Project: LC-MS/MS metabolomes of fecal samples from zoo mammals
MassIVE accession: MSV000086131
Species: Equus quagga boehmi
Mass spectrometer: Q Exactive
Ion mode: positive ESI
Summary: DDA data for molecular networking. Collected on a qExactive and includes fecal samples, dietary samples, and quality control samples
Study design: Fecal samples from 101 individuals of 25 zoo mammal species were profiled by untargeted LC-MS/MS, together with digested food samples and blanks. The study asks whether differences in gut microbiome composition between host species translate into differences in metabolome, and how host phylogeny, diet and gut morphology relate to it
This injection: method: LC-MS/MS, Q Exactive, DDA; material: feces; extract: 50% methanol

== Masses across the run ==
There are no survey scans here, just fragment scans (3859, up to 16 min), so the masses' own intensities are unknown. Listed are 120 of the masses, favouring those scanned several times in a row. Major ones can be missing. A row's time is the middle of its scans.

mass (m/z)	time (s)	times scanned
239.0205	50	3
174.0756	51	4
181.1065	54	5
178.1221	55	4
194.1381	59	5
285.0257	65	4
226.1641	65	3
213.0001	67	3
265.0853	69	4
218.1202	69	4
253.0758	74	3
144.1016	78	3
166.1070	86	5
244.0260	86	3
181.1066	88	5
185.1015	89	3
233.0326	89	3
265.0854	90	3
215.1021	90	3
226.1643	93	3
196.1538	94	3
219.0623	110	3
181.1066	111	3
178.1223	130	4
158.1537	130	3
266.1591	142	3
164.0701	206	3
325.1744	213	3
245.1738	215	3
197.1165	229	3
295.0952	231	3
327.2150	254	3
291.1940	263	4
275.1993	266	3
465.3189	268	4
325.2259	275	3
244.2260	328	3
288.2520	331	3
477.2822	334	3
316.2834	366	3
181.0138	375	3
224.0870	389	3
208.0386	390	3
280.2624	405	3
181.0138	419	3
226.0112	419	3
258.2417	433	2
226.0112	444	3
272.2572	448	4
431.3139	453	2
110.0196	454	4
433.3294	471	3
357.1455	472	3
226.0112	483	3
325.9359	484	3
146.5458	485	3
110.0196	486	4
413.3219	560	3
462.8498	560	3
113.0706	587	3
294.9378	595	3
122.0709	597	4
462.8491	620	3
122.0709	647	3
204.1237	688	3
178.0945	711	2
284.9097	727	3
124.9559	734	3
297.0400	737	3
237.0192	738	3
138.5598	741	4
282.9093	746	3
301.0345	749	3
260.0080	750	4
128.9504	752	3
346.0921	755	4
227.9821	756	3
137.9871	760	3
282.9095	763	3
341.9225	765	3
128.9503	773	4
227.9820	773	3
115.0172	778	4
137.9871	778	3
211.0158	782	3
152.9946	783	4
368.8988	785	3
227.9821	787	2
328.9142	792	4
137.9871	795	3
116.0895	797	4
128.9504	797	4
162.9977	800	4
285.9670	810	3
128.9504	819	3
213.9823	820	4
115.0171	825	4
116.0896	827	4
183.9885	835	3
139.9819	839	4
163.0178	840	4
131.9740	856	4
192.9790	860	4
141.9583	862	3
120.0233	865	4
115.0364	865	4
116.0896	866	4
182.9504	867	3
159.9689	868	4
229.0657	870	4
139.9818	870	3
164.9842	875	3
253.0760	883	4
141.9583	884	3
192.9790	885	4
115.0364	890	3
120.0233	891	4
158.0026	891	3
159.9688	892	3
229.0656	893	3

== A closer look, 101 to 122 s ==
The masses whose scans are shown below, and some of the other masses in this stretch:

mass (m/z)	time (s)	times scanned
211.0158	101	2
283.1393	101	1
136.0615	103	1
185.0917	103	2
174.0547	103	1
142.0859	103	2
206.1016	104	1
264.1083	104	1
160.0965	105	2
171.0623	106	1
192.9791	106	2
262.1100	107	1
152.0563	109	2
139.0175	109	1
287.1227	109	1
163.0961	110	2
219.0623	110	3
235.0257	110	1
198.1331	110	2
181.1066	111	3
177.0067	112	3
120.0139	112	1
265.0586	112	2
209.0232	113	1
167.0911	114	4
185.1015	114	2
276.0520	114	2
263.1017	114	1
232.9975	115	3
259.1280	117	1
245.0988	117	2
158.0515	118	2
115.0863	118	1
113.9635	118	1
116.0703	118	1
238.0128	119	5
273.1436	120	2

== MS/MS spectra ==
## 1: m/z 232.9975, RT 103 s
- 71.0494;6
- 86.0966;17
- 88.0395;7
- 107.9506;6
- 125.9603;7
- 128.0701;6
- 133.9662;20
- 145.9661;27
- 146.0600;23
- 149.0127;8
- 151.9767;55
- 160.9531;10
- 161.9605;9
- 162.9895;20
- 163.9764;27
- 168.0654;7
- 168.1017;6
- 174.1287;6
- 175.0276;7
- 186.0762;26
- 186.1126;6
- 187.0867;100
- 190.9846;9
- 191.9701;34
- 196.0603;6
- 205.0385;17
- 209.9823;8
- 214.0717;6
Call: Likely inorganic or metal-containing ion.

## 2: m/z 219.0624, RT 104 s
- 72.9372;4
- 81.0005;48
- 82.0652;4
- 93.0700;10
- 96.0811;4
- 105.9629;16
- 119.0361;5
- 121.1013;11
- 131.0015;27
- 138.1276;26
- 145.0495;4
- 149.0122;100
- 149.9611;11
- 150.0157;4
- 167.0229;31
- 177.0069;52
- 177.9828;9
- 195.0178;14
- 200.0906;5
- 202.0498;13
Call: Small ions: 93.0700 C7H9+.

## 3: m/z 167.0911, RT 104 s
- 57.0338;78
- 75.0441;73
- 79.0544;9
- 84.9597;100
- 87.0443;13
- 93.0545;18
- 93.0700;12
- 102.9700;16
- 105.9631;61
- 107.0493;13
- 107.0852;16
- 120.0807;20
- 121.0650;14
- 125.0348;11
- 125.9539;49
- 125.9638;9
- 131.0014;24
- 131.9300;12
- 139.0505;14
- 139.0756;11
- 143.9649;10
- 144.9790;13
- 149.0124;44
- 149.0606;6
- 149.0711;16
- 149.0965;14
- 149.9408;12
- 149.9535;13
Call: Small ions: 93.0545 C3H9O3+, 75.0441 C3H7O2+.

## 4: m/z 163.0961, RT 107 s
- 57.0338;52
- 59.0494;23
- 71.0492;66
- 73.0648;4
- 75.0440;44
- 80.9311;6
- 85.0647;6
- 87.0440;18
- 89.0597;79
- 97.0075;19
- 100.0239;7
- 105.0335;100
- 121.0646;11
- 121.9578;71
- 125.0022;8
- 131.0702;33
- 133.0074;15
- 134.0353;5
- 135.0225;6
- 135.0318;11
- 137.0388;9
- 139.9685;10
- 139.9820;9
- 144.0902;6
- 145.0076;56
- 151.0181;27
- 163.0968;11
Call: The ion is C7H15O4+. This ion alone may not settle the call.

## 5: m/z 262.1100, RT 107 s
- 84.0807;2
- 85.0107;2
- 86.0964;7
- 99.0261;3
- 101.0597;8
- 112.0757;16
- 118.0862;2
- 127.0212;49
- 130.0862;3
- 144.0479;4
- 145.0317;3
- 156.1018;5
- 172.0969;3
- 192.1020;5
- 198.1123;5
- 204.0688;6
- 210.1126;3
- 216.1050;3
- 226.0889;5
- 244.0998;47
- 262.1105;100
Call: The ion is C11H20NO4S+.
Annotated peaks: m/z 84.0807 C5H10N+ | m/z 85.0107 C4H5S+ | m/z 86.0964 C5H12N+ | m/z 99.0261 C5H7S+ | m/z 101.0597 C5H9O2+ | m/z 112.0757 C6H10NO+ | m/z 118.0862 C5H12NO2+ | m/z 127.0212 C6H7OS+ | m/z 130.0862 C6H12NO2+ | m/z 144.0479 C6H10NOS+ | m/z 145.0317 C6H9O2S+ | m/z 156.1018 C8H14NO2+ | m/z 172.0969 C8H14NO3+ (loss of C3H6OS) | m/z 192.1020 C11H14NO2+ | m/z 198.1123 C10H16NO3+ (loss of CH4OS) | m/z 204.0688 C8H14NO3S+ (loss of C3H6O) | m/z 210.1126 C11H16NO3+ | m/z 216.1050 C10H18NO2S+ (loss of CH2O2) | m/z 226.0889 C11H16NO2S+ (loss of 2 H2O) | m/z 244.0998 C11H18NO3S+ (loss of H2O) | m/z 262.1105 precursor

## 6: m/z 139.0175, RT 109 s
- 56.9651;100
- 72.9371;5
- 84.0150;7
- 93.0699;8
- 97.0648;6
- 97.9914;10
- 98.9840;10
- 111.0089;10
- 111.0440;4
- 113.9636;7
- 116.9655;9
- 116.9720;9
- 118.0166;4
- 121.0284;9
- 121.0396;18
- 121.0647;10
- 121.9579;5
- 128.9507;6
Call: Reads as calcium adduct ion (CaC4H7N2O+).

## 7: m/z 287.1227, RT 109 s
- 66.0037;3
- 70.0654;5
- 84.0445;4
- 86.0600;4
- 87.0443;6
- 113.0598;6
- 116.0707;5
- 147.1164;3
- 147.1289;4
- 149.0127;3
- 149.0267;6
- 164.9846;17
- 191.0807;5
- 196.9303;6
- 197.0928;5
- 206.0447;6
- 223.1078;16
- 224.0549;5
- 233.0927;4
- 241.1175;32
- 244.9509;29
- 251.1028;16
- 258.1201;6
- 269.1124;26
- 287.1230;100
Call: Best ion formula, uncertain: C12H19N2O6+.
Candidates, with the chance of each: 7% Deoxyfructosazine, OCC(O)C(O)Cc1cnc(C(O)C(O)C(O)CO)cn1 as [M+H-H2O]+ | 6% COC1=C(NC=CO)CC(O)(CO)CC1=NCC(=O)O as [M+H]+ (in silico) | 3% COC1=C(NC=O)CC(O)(CO)CC1=NC=C(O)CO as [M+H]+ (in silico) | 84% other
Annotated peaks: m/z 70.0654 C4H8N+ | m/z 84.0445 C4H6NO+ | m/z 86.0600 C4H8NO+ | m/z 87.0443 C4H7O2+ | m/z 113.0598 C6H9O2+ | m/z 116.0707 C5H10NO2+ | m/z 147.1164 C11H15+ | m/z 191.0807 C10H11N2O2+ | m/z 197.0928 C9H13N2O3+ (loss of C3H6O3) | m/z 206.0447 C10H8NO4+ | m/z 223.1078 C11H15N2O3+ (loss of CH2O2 + H2O) | m/z 224.0549 C10H10NO5+ | m/z 233.0927 C12H13N2O3+ (loss of 3 H2O) | m/z 241.1175 C11H17N2O4+ (loss of CH2O2) | m/z 251.1028 C12H15N2O4+ (loss of 2 H2O) | m/z 258.1201 C11H18N2O5+• | m/z 269.1124 C12H17N2O5+ (loss of H2O) | m/z 287.1230 precursor

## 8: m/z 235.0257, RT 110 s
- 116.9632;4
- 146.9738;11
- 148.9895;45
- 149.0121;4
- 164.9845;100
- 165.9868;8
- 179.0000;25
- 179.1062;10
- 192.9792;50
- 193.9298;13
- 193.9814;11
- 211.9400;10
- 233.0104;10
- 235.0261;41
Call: Reads as iron adduct ion (FeC7H15O5+). This scan alone may not settle the call.

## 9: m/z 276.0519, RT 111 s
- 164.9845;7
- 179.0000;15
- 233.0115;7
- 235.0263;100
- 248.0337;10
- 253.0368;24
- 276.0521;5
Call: Likely metal adduct ion.

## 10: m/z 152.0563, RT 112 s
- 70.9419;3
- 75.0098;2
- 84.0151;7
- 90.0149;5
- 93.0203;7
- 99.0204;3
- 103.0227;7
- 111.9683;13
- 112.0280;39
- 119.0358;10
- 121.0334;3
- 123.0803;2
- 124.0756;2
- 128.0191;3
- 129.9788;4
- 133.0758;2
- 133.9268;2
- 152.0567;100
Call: Likely inorganic or metal-containing ion. This scan alone may not settle the call.

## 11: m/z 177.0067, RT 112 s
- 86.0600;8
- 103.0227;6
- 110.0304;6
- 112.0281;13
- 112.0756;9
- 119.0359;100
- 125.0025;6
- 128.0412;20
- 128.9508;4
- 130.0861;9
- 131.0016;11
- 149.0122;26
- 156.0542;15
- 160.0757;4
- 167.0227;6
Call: Likely metal adduct ion. This scan alone may not settle the call.

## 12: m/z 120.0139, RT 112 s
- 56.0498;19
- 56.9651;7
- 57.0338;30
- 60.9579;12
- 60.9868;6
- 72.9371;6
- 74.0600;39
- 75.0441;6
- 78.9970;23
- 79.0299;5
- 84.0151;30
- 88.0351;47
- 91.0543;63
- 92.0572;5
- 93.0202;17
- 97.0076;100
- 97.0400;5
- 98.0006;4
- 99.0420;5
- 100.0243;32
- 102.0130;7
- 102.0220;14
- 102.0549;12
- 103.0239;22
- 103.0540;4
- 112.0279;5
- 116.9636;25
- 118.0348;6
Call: Unknown.

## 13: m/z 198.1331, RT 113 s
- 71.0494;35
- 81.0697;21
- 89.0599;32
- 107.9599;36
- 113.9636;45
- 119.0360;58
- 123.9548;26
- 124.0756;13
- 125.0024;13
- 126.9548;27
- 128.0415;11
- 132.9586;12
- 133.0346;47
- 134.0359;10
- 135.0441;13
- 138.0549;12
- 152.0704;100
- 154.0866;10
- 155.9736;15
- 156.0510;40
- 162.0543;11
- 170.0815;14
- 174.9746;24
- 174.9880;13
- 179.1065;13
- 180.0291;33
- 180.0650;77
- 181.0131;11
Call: The ion is C7H20NO5+. This scan alone may not settle the call. Some main peaks are unassigned, so the spectrum may be mixed.

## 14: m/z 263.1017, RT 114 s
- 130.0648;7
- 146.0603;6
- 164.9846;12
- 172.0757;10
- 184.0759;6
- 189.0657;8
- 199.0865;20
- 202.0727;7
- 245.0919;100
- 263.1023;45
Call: Ion C13H15N2O4+, likely [M+H]+ of C13H14N2O4; structure open.
Candidates for C13H14N2O4 [M+H]+, with the chance of each: 21% O=C(O)C1Cc2c([nH]c3ccccc23)C(C(O)O)N1 | 79% other
Annotated peaks: m/z 130.0648 C9H8N+ | m/z 146.0603 C9H8NO+ | m/z 172.0757 C11H10NO+ (loss of C2H5NO3) | m/z 184.0759 C12H10NO+ (loss of CH5NO3) | m/z 189.0657 C10H9N2O2+ (loss of C3H6O2) | m/z 199.0865 C12H11N2O+ (loss of CH2O2 + H2O) | m/z 245.0919 C13H13N2O3+ (loss of H2O) | m/z 263.1023 precursor

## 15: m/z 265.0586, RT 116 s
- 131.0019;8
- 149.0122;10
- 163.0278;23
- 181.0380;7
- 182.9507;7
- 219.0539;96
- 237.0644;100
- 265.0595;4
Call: Likely metal adduct ion.

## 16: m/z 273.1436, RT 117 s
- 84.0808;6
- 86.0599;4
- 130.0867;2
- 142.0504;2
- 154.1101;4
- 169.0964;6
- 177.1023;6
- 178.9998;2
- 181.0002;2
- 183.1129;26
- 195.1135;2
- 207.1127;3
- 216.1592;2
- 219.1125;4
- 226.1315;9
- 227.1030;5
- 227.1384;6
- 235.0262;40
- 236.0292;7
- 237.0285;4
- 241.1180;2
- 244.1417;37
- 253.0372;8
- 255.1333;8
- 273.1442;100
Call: Ion C12H21N2O5+, likely [M+H]+ of C12H20N2O5; structure open.
Annotated peaks: m/z 84.0808 C5H10N+ | m/z 86.0599 C4H8NO+ | m/z 130.0867 C6H12NO2+ | m/z 142.0504 C6H8NO3+ | m/z 169.0964 C8H13N2O2+ | m/z 177.1023 C10H13N2O+ | m/z 183.1129 C9H15N2O2+ (loss of C3H6O3) | m/z 195.1135 C10H15N2O2+ (loss of C2H6O3) | m/z 207.1127 C11H15N2O2+ | m/z 219.1125 C12H15N2O2+ (loss of 3 H2O) | m/z 226.1315 C11H18N2O3+• | m/z 227.1030 C10H15N2O4+ (loss of C2H6O) | m/z 227.1384 C11H19N2O3+ (loss of CH2O2) | m/z 241.1180 C11H17N2O4+ (loss of CH4O) | m/z 255.1333 C12H19N2O4+ (loss of H2O) | m/z 273.1442 precursor

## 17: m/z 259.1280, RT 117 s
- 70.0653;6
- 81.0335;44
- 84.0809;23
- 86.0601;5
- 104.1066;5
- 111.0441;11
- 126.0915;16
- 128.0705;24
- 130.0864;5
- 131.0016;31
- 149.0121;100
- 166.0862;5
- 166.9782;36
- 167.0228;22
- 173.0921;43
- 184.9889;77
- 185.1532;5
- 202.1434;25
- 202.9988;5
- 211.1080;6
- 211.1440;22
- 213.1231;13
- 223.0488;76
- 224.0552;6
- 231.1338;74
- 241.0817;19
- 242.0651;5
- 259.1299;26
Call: Best ion formula, uncertain: C11H19N2O5+. This ion alone may not settle the call. Some main peaks are unassigned, so the spectrum may be mixed.

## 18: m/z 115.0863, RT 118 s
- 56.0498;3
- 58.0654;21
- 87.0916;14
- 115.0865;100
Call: Tentatively 1,3-Dimethyl-2-imidazolidinone, CN1CCN(C)C1=O (C5H10N2O, [M+H]+).
Candidates for C5H10N2O [M+H]+, with the chance of each: 68% 1,3-Dimethyl-2-imidazolidinone, CN1CCN(C)C1=O | 7% 1-methylpiperazin-2-one, CN1CCNCC1=O | 25% other
Annotated peaks: m/z 56.0498 C3H6N+ (loss of C2H5NO) | m/z 58.0654 C3H8N+ (loss of C2H3NO) | m/z 87.0916 C4H11N2+ (loss of CO) | m/z 115.0865 precursor

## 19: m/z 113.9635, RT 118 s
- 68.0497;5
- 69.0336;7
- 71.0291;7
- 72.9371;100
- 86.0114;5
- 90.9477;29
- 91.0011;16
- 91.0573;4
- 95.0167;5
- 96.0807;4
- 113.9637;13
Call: Reads as iron adduct ion (FeC2H4NO+).

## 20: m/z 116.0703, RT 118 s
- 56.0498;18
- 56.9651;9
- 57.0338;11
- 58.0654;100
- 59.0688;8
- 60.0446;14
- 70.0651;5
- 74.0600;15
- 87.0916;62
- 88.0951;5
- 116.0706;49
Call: Ion C5H10NO2+, likely [M+H]+ of C5H9NO2; structure open.
Annotated peaks: m/z 56.0498 C3H6N+ (loss of C2H4O2) | m/z 57.0338 C3H5O+ (loss of C2H5NO) | m/z 58.0654 C3H8N+ (loss of C2H2O2) | m/z 60.0446 C2H6NO+ (loss of C3H4O) | m/z 70.0651 C4H8N+ (loss of CH2O2) | m/z 74.0600 C3H8NO+ (loss of C2H2O) | m/z 116.0706 precursor

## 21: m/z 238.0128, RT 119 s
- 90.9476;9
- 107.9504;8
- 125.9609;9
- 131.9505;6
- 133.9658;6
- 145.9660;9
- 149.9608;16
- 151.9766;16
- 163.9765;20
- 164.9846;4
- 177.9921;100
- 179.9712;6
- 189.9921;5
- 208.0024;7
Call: Likely inorganic or metal-containing ion.

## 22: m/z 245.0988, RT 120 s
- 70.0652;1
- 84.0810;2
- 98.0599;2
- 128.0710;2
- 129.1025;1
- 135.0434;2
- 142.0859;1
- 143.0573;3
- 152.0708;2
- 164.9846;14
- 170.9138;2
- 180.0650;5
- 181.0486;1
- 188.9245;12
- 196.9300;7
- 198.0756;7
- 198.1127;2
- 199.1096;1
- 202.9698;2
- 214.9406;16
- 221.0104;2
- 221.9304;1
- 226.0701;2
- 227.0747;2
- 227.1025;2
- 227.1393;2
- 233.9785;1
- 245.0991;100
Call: Small ions: 98.0599 C5H8NO+.

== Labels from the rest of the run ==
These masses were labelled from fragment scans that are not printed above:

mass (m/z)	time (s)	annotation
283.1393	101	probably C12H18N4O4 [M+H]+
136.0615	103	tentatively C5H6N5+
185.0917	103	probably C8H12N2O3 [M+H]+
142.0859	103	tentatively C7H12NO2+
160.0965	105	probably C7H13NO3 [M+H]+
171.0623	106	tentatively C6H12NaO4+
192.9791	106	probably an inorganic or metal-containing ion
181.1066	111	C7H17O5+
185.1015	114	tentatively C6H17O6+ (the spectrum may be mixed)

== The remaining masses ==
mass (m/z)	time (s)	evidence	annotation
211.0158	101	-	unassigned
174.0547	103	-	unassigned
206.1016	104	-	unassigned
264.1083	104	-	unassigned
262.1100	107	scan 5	C11H20NO4S+
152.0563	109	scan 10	probably an inorganic or metal-containing ion
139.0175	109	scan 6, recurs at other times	probably a calcium adduct ion (perhaps background, or a peak's tail)
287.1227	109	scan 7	tentatively C12H19N2O6+
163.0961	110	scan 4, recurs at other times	probably C7H15O4+ (perhaps background, or a peak's tail)
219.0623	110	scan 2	unassigned
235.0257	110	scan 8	probably an iron adduct ion
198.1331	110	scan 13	probably C7H20NO5+ (the spectrum may be mixed)
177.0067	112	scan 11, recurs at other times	probably a metal adduct ion (perhaps background, or a peak's tail)
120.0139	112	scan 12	unassigned
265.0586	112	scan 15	probably a metal adduct ion
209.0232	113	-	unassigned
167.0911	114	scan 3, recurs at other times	unassigned (perhaps background, or a peak's tail)
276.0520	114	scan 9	probably a metal adduct ion
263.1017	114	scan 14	probably C13H14N2O4 [M+H]+
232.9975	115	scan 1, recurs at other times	probably an inorganic or metal-containing ion (perhaps background, or a peak's tail)
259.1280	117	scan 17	tentatively C11H19N2O5+ (the spectrum may be mixed)
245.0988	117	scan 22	unassigned
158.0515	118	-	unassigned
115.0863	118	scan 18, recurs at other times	tentatively 1,3-Dimethyl-2-imidazolidinone, C5H10N2O [M+H]+ (perhaps background, or a peak's tail)
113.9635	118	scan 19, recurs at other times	probably an iron adduct ion (perhaps background, or a peak's tail)
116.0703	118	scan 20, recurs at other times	probably C5H9NO2 [M+H]+ (perhaps background, or a peak's tail)
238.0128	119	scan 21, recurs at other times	probably an inorganic or metal-containing ion (perhaps background, or a peak's tail)
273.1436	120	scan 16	probably C12H20N2O5 [M+H]+